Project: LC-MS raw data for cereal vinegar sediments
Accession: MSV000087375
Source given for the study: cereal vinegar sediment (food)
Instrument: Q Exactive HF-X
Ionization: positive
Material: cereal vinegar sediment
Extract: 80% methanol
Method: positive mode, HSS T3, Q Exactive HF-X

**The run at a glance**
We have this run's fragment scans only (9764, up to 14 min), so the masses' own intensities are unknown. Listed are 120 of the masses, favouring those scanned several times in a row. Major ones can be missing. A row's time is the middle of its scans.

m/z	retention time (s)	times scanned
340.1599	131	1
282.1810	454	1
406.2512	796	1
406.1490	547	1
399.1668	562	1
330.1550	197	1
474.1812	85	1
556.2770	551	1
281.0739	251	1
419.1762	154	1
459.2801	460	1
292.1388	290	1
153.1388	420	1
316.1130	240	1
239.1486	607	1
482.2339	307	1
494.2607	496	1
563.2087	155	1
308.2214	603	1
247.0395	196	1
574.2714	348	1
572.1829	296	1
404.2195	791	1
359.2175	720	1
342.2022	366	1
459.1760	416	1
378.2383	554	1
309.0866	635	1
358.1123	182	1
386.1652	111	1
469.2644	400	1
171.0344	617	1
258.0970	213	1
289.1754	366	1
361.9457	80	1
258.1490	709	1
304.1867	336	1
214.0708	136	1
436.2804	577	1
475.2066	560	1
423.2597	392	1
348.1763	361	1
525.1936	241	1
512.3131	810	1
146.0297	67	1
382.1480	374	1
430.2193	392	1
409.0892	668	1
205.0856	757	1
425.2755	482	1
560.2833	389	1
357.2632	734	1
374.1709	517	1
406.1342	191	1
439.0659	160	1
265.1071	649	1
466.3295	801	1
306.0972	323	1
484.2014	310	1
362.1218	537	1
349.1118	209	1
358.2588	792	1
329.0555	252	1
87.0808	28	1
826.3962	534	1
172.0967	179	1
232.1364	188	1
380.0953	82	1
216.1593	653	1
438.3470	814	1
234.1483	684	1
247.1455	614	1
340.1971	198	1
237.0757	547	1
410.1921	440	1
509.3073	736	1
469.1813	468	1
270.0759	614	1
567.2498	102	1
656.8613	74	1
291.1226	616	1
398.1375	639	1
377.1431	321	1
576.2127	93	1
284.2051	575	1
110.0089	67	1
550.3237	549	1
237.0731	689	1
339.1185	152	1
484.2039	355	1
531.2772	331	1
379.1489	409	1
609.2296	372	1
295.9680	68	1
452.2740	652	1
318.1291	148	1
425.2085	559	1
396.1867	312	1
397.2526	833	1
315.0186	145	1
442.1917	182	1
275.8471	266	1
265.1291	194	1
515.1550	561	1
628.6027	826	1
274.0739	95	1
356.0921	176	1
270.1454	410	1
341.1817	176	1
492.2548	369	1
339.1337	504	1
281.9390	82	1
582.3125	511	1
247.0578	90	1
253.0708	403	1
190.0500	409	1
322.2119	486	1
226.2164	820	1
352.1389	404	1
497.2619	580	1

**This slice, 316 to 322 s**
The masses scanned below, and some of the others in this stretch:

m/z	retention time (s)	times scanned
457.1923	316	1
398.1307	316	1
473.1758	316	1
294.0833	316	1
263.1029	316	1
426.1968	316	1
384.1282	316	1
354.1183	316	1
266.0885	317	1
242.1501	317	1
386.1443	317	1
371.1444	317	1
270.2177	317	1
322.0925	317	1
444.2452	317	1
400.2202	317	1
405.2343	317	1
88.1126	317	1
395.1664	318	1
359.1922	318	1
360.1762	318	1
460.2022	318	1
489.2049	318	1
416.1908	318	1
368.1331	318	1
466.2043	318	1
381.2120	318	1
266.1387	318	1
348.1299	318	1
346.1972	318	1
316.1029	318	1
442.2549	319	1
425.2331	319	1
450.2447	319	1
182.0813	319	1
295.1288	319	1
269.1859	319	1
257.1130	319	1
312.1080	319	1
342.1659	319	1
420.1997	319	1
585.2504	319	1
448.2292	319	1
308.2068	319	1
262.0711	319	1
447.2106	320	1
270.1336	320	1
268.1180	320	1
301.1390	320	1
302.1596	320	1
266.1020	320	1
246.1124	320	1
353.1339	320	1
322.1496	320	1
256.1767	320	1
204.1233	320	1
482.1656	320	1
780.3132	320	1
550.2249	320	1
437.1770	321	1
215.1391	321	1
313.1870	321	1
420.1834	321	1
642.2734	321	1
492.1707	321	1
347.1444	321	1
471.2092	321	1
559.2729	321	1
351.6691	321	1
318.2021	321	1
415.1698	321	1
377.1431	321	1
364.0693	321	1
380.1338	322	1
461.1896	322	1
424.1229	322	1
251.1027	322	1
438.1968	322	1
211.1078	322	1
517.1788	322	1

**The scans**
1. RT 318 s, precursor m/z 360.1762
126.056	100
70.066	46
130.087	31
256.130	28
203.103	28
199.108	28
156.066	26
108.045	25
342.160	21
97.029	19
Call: Composition C15H26N3O7+; not identified further. Another ion of the same compound would help confirm this. Estimated probability 0.90.
Fragment ions:
256.130 C11H18N3O4+
203.103 C8H15N2O4+
199.108 C9H15N2O3+
156.066 C7H10NO3+
130.087 C6H12NO2+
126.056 C6H8NO2+
108.045 C6H6NO+
97.029 C5H5O2+
70.066 C4H8N+

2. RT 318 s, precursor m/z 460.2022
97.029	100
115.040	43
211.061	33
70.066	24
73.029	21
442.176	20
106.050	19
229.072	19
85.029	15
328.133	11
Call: Tentative composition C17H34NO13+. Estimated probability 0.87.
Fragment ions:
229.072 C10H13O6+
211.061 C10H11O5+
115.040 C5H7O3+
97.029 C5H5O2+
85.029 C4H5O2+
73.029 C3H5O2+

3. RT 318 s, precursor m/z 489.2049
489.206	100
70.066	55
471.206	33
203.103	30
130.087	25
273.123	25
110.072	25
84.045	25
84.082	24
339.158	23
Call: By mass alone: 130.087 C6H12NO2+, 110.072 C5H8N3+, 84.082 C5H10N+, 84.045 C4H6NO+, 70.066 C4H8N+. Commonly read as 110.072 (histidine immonium), 84.082 (lysine or pipecolate immonium), 84.045 (glutamate or glutamine fragment), though other structures fit.

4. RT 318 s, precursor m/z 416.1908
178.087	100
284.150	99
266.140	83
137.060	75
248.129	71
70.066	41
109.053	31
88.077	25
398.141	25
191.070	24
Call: Precursor loses C5H8O4 to 284.150. By mass alone: 88.077 C4H10NO+, 70.066 C4H8N+. Commonly read as 70.066 (proline immonium), though other structures fit.

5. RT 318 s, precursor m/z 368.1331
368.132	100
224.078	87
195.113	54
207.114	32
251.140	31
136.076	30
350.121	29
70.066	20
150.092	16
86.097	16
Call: By mass alone: 150.092 C9H12NO+, 136.076 C8H10NO+, 86.097 C5H12N+, 70.066 C4H8N+. Commonly read as 136.076 (tyrosine immonium), 86.097 (leucine or isoleucine immonium), 70.066 (proline immonium), though other structures fit.

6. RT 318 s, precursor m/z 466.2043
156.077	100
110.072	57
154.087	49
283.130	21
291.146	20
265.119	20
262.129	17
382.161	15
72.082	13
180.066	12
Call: By mass alone: 156.077 C6H10N3O2+, 154.087 C8H12NO2+, 110.072 C5H8N3+, 72.082 C4H10N+. Commonly read as 110.072 (histidine immonium), though other structures fit.

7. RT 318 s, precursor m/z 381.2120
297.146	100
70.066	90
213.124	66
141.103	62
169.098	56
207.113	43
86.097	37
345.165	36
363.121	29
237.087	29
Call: Tentative composition C18H29N4O5+. Estimated probability 0.56.
Fragment ions:
297.146 C14H21N2O5+ (C4H8N2 lost)
213.124 C10H17N2O3+
207.113 C11H15N2O2+
169.098 C8H13N2O2+
141.103 C7H13N2O+
86.097 C5H12N+
70.066 C4H8N+

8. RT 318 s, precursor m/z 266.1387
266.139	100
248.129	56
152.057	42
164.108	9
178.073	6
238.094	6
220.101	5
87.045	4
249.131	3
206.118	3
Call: Precursor loses H2O to 248.129. By mass alone: 164.108 C10H14NO+, 87.045 C4H7O2+.

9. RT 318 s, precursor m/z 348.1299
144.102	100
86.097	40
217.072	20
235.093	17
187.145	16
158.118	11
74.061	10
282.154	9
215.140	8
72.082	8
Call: Formula candidates: C15H26NO4S2+, score 0.09. By mass alone: 158.118 C8H16NO2+, 144.102 C7H14NO2+, 86.097 C5H12N+, 74.061 C3H8NO+, 72.082 C4H10N+. Commonly read as 86.097 (leucine or isoleucine immonium), though other structures fit.

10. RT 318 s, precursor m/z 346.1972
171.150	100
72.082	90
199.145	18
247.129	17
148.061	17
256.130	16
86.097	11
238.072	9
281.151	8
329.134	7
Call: Tentatively Val-Val-Glu, CC(C)C(N)C(=O)NC(C(=O)NC(CCC(=O)O)C(=O)O)C(C)C or a related isomer (C15H27N3O6, [M+H]+). Estimated probability 0.51.
Ranked candidates for C15H27N3O6 [M+H]+:
Val-Val-Glu, CC(C)C(N)C(=O)NC(C(=O)NC(CCC(=O)O)C(=O)O)C(C)C, p=0.23
other, p=0.77
Fragment ions:
281.151 C14H21N2O4+
256.130 C11H18N3O4+ (C4H10O2 lost)
247.129 C10H19N2O5+ (C5H9NO lost)
199.145 C10H19N2O2+
171.150 C9H19N2O+
148.061 C5H10NO4+
86.097 C5H12N+
72.082 C4H10N+

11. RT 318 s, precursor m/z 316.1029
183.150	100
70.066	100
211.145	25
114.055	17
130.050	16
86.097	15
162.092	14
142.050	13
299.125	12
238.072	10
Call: Tentative composition C13H18NO8+. Another ion of the same compound would help confirm this. Estimated probability 0.75.
Fragment ions:
238.072 C11H12NO5+ (C2H6O3 lost)
162.092 C10H12NO+
142.050 C6H8NO3+
130.050 C5H8NO3+
114.055 C5H8NO2+
86.097 C5H12N+
70.066 C4H8N+

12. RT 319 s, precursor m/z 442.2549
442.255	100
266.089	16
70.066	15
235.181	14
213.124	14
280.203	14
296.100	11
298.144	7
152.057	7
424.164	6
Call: Precursor loses C6H10O5 to 280.203. By mass alone: 70.066 C4H8N+. Commonly read as 70.066 (proline immonium), though other structures fit.

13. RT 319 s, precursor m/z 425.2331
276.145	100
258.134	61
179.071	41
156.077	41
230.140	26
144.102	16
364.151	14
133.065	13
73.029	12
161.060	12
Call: By mass alone: 156.077 C6H10N3O2+, 144.102 C7H14NO2+, 73.029 C3H5O2+.

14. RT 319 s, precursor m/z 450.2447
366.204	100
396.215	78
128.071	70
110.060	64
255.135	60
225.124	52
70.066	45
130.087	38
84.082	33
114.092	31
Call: Formula candidates: C19H36N3O9+, score 0.21. Precursor loses 3 H2O to 396.215. By mass alone: 130.087 C6H12NO2+, 128.071 C6H10NO2+, 114.092 C6H12NO+, 110.060 C6H8NO+, 84.082 C5H10N+, 70.066 C4H8N+. Commonly read as 84.082 (lysine or pipecolate immonium), 70.066 (proline immonium), though other structures fit.

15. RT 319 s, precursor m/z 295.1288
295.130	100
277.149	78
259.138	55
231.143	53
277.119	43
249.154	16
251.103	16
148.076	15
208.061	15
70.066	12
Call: Tentative composition C14H19N2O5+. Another ion of the same compound would help confirm this.

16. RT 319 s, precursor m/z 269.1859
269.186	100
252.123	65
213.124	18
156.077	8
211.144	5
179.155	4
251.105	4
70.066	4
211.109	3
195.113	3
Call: Precursor loses C4H8 to 213.124. By mass alone: 70.066 C4H8N+.

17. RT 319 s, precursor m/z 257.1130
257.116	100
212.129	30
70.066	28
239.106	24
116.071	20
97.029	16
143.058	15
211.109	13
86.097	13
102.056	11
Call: Precursor loses CH2O2 to 211.109. By mass alone: 116.071 C5H10NO2+, 102.056 C4H8NO2+, 97.029 C5H5O2+, 86.097 C5H12N+, 70.066 C4H8N+. Commonly read as 86.097 (leucine or isoleucine immonium), 70.066 (proline immonium), though other structures fit.

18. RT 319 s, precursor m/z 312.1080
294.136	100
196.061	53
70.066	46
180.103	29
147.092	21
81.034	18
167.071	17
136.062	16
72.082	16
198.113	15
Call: Tentative composition C14H18NO7+. Another ion of the same compound would help confirm this. Estimated probability 0.84.
Fragment ions:
198.113 C10H16NO3+
196.061 C9H10NO4+
180.103 C10H14NO2+
167.071 C9H11O3+
81.034 C5H5O+
72.082 C4H10N+
70.066 C4H8N+

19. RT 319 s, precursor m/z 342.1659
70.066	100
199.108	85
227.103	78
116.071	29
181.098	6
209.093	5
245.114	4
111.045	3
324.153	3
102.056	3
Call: [M+H]+ of C15H23N3O6; probably Pro-Glu-Pro, O=C(O)CCC(NC(=O)C1CCCN1)C(=O)N1CCCC1C(=O)O or a near isomer. Estimated probability 0.73. Class: Polypeptides.
Fragment ions:
245.114 C10H17N2O5+ (C5H7NO lost)
227.103 C10H15N2O4+
209.093 C10H13N2O3+
199.108 C9H15N2O3+
181.098 C9H13N2O2+
116.071 C5H10NO2+
70.066 C4H8N+

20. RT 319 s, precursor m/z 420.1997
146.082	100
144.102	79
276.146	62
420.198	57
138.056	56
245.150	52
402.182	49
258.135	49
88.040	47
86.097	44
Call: By mass alone: 146.082 C6H12NO3+, 144.102 C7H14NO2+, 138.056 C7H8NO2+, 88.040 C3H6NO2+, 86.097 C5H12N+. Commonly read as 86.097 (leucine or isoleucine immonium), though other structures fit.

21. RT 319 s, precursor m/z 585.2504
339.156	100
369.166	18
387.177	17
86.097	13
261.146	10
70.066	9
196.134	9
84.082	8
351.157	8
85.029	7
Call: By mass alone: 86.097 C5H12N+, 85.029 C4H5O2+, 84.082 C5H10N+, 70.066 C4H8N+.

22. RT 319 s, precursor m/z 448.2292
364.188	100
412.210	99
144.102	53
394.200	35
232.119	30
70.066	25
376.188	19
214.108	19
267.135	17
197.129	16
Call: Formula candidates: C19H34N3O9+, score 0.29. Precursor loses 2 H2O to 412.210, 3 H2O to 394.200. By mass alone: 144.102 C7H14NO2+, 70.066 C4H8N+. Commonly read as 70.066 (proline immonium), though other structures fit.

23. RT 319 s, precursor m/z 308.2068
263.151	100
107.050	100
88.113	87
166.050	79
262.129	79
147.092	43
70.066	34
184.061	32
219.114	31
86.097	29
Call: Precursor loses C2H7N to 263.151. By mass alone: 147.092 C9H11N2+, 107.050 C7H7O+, 88.113 C5H14N+, 86.097 C5H12N+, 70.066 C4H8N+. Commonly read as 86.097 (leucine or isoleucine immonium), 70.066 (proline immonium), though other structures fit.

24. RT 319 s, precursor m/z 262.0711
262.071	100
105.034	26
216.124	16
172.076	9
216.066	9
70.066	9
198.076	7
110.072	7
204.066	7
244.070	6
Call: Tentative composition C13H12NO5+.

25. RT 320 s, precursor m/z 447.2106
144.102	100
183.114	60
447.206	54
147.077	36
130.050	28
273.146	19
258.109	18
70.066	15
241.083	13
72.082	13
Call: By mass alone: 147.077 C5H11N2O3+, 144.102 C7H14NO2+, 130.050 C5H8NO3+, 72.082 C4H10N+, 70.066 C4H8N+. Commonly read as 70.066 (proline immonium), though other structures fit.

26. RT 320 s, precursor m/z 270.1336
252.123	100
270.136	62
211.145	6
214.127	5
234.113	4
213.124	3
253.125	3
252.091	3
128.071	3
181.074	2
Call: Tentative composition C13H20NO5+. Another ion of the same compound would help confirm this. Estimated probability 0.75.
Fragment ions:
270.136 precursor
252.123 C13H18NO4+ (H2O lost)

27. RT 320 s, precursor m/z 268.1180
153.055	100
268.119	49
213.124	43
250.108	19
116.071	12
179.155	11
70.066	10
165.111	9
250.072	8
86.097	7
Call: Composition C13H18NO5+; not identified further. Estimated probability 0.98.
Fragment ions:
268.119 precursor
250.108 C13H16NO4+ (H2O lost)
153.055 C8H9O3+
116.071 C5H10NO2+
86.097 C5H12N+
70.066 C4H8N+

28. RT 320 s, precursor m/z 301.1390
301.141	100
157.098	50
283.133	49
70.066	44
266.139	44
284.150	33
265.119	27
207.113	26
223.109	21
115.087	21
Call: Composition C13H21N2O6+; not identified further. Estimated probability 0.97. Class: Carboxylic acids and derivatives.
Fragment ions:
301.141 precursor
265.119 C13H17N2O4+ (2 H2O lost)
223.109 C11H15N2O3+ (C2H6O3 lost)
207.113 C11H15N2O2+ (C2H6O4 lost)
157.098 C7H13N2O2+
115.087 C5H11N2O+
70.066 C4H8N+

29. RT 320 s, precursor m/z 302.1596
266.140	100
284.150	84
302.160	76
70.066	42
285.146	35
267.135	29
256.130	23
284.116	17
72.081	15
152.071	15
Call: Composition C14H24NO6+; not identified further. Estimated probability 0.98.
Fragment ions:
302.160 precursor
284.150 C14H22NO5+ (H2O lost)
266.140 C14H20NO4+ (2 H2O lost)
152.071 C8H10NO2+
72.081 C4H10N+
70.066 C4H8N+

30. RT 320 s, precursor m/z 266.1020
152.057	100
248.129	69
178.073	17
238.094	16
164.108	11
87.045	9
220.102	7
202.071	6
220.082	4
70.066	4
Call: Composition C13H16NO5+; not identified further. Another ion of the same compound would help confirm this.

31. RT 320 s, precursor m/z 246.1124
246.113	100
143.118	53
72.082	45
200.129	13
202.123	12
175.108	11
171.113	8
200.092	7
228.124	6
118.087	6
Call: Tentative composition C14H16NO3+. A better scan would help confirm this.

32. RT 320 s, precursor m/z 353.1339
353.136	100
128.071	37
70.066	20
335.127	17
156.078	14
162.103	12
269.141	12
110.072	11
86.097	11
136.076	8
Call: Tentative composition C16H21N2O7+. The call may need more than this one scan. Estimated probability 0.55.
Fragment ions:
353.136 precursor
136.076 C8H10NO+
128.071 C6H10NO2+
86.097 C5H12N+
70.066 C4H8N+

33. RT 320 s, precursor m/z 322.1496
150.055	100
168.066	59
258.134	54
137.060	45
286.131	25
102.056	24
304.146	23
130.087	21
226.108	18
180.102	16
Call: C13H24NO8+; most likely C13H23NO8 as [M+H]+. No structure assigned. Estimated probability 0.97.
Fragment ions:
258.134 C12H20NO5+ (CH2O2 + H2O lost)
226.108 C11H16NO4+
180.102 C10H14NO2+
168.066 C8H10NO3+
150.055 C8H8NO2+
137.060 C8H9O2+
130.087 C6H12NO2+
102.056 C4H8NO2+

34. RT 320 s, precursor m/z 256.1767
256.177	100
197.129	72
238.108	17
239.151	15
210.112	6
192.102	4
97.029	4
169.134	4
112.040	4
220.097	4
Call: C11H22N5O2+; most likely C11H21N5O2 as [M+H]+. No structure assigned. Estimated probability 0.94. Class: Carboxylic acids and derivatives.
Fragment ions:
256.177 precursor
239.151 C11H19N4O2+ (NH3 lost)
197.129 C10H17N2O2+ (CH5N3 lost)
169.134 C9H17N2O+ (C2H5N3O lost)
112.040 C5H6NO2+
97.029 C5H5O2+

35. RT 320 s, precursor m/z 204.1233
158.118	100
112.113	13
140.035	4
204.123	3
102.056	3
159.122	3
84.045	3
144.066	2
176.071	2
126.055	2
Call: Composition C9H18NO4+; not identified further. Estimated probability 1.00. Class: Carboxylic acids and derivatives.
Fragment ions:
204.123 precursor
158.118 C8H16NO2+ (CH2O2 lost)
112.113 C7H14N+ (C2H4O4 lost)

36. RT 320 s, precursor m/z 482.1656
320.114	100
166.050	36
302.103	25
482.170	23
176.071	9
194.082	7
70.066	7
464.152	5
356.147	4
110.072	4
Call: Tentative composition C22H28NO11+. Estimated probability 0.84.
Fragment ions:
482.170 precursor
320.114 C16H18NO6+
302.103 C16H16NO5+
194.082 C10H12NO3+
176.071 C10H10NO2+
166.050 C8H8NO3+
70.066 C4H8N+

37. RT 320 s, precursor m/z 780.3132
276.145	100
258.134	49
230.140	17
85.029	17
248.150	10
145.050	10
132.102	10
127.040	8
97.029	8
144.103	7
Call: C30H54NO22+; most likely C30H53NO22 as [M+H]+. No structure assigned. Estimated probability 0.87.
Fragment ions:
276.145 C12H22NO6+
258.134 C12H20NO5+
248.150 C11H22NO5+
230.140 C11H20NO4+
145.050 C6H9O4+
144.103 C7H14NO2+
132.102 C6H14NO2+
127.040 C6H7O3+
97.029 C5H5O2+
85.029 C4H5O2+

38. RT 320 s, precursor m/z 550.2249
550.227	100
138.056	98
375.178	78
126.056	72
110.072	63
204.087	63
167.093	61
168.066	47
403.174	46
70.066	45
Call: By mass alone: 168.066 C8H10NO3+, 167.093 C7H11N4O+, 138.056 C7H8NO2+, 126.056 C6H8NO2+, 110.072 C5H8N3+, 70.066 C4H8N+. Commonly read as 110.072 (histidine immonium), 70.066 (proline immonium), though other structures fit.

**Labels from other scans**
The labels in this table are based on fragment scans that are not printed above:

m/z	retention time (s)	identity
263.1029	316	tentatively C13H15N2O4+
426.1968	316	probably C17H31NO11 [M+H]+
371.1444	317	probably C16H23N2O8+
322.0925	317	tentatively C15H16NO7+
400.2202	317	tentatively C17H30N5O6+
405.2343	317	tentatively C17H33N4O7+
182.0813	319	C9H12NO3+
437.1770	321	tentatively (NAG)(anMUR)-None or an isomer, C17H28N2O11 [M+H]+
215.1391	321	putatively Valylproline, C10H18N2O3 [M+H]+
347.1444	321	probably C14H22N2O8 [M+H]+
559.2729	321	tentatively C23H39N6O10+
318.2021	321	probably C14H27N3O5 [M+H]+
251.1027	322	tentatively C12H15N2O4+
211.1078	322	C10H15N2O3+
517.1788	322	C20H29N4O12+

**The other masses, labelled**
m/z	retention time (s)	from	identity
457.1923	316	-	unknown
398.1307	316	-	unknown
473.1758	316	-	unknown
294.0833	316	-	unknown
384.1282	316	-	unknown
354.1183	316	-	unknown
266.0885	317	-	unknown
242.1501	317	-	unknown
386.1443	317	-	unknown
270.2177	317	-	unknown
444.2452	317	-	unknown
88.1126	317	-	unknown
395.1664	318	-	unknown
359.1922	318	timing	probably [M+NH4]+ of the molecule that gives 342.1659 (likely Pro-Glu-Pro or an isomer)
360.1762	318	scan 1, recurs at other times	probably C15H26N3O7+ (perhaps background, or a peak's tail)
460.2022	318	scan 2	tentatively C17H34NO13+
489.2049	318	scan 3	unknown
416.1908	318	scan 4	unknown
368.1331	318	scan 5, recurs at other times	unknown (perhaps background, or a peak's tail)
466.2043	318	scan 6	unknown
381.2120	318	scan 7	tentatively C18H29N4O5+
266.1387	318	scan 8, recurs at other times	unknown (perhaps background, or a peak's tail)
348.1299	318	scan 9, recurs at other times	unknown (perhaps background, or a peak's tail)
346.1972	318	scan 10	tentatively Val-Val-Glu or an isomer, C15H27N3O6 [M+H]+
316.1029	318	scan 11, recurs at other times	tentatively C13H18NO8+ (perhaps background, or a peak's tail)
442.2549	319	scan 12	unknown
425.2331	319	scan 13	unknown
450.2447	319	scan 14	unknown
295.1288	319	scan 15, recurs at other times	tentatively C14H19N2O5+ (perhaps background, or a peak's tail)
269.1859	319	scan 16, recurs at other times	unknown (perhaps background, or a peak's tail)
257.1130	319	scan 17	unknown
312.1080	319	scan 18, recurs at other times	tentatively C14H18NO7+ (perhaps background, or a peak's tail)
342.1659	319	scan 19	likely Pro-Glu-Pro or an isomer, C15H23N3O6 [M+H]+
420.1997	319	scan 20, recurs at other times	unknown (perhaps background, or a peak's tail)
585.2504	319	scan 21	unknown
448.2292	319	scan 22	unknown
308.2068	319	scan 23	unknown
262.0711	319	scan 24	tentatively C13H12NO5+
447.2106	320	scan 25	unknown
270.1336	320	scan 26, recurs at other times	tentatively C13H20NO5+ (perhaps background, or a peak's tail)
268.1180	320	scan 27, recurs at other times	C13H18NO5+ (perhaps background, or a peak's tail)
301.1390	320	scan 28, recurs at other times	C13H21N2O6+ (perhaps background, or a peak's tail)
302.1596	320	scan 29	C14H24NO6+
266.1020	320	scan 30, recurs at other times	probably C13H16NO5+ (perhaps background, or a peak's tail)
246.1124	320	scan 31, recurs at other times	tentatively C14H16NO3+ (perhaps background, or a peak's tail)
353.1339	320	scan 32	tentatively C16H21N2O7+
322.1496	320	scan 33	probably C13H23NO8 [M+H]+
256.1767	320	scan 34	probably C11H21N5O2 [M+H]+
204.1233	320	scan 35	C9H18NO4+
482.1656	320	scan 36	tentatively C22H28NO11+
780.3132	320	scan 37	probably C30H53NO22 [M+H]+
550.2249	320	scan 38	unknown
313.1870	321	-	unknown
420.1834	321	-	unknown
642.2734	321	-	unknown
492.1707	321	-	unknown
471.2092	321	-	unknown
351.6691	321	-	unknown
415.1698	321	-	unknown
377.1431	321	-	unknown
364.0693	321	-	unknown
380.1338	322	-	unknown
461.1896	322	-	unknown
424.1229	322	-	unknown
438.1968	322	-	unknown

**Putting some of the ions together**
- At 319 s, 2 masses probably come from one molecule, likely Pro-Glu-Pro or an isomer (C15H23N3O6): 342.1659 [M+H]+ and 359.1922 [M+NH4]+.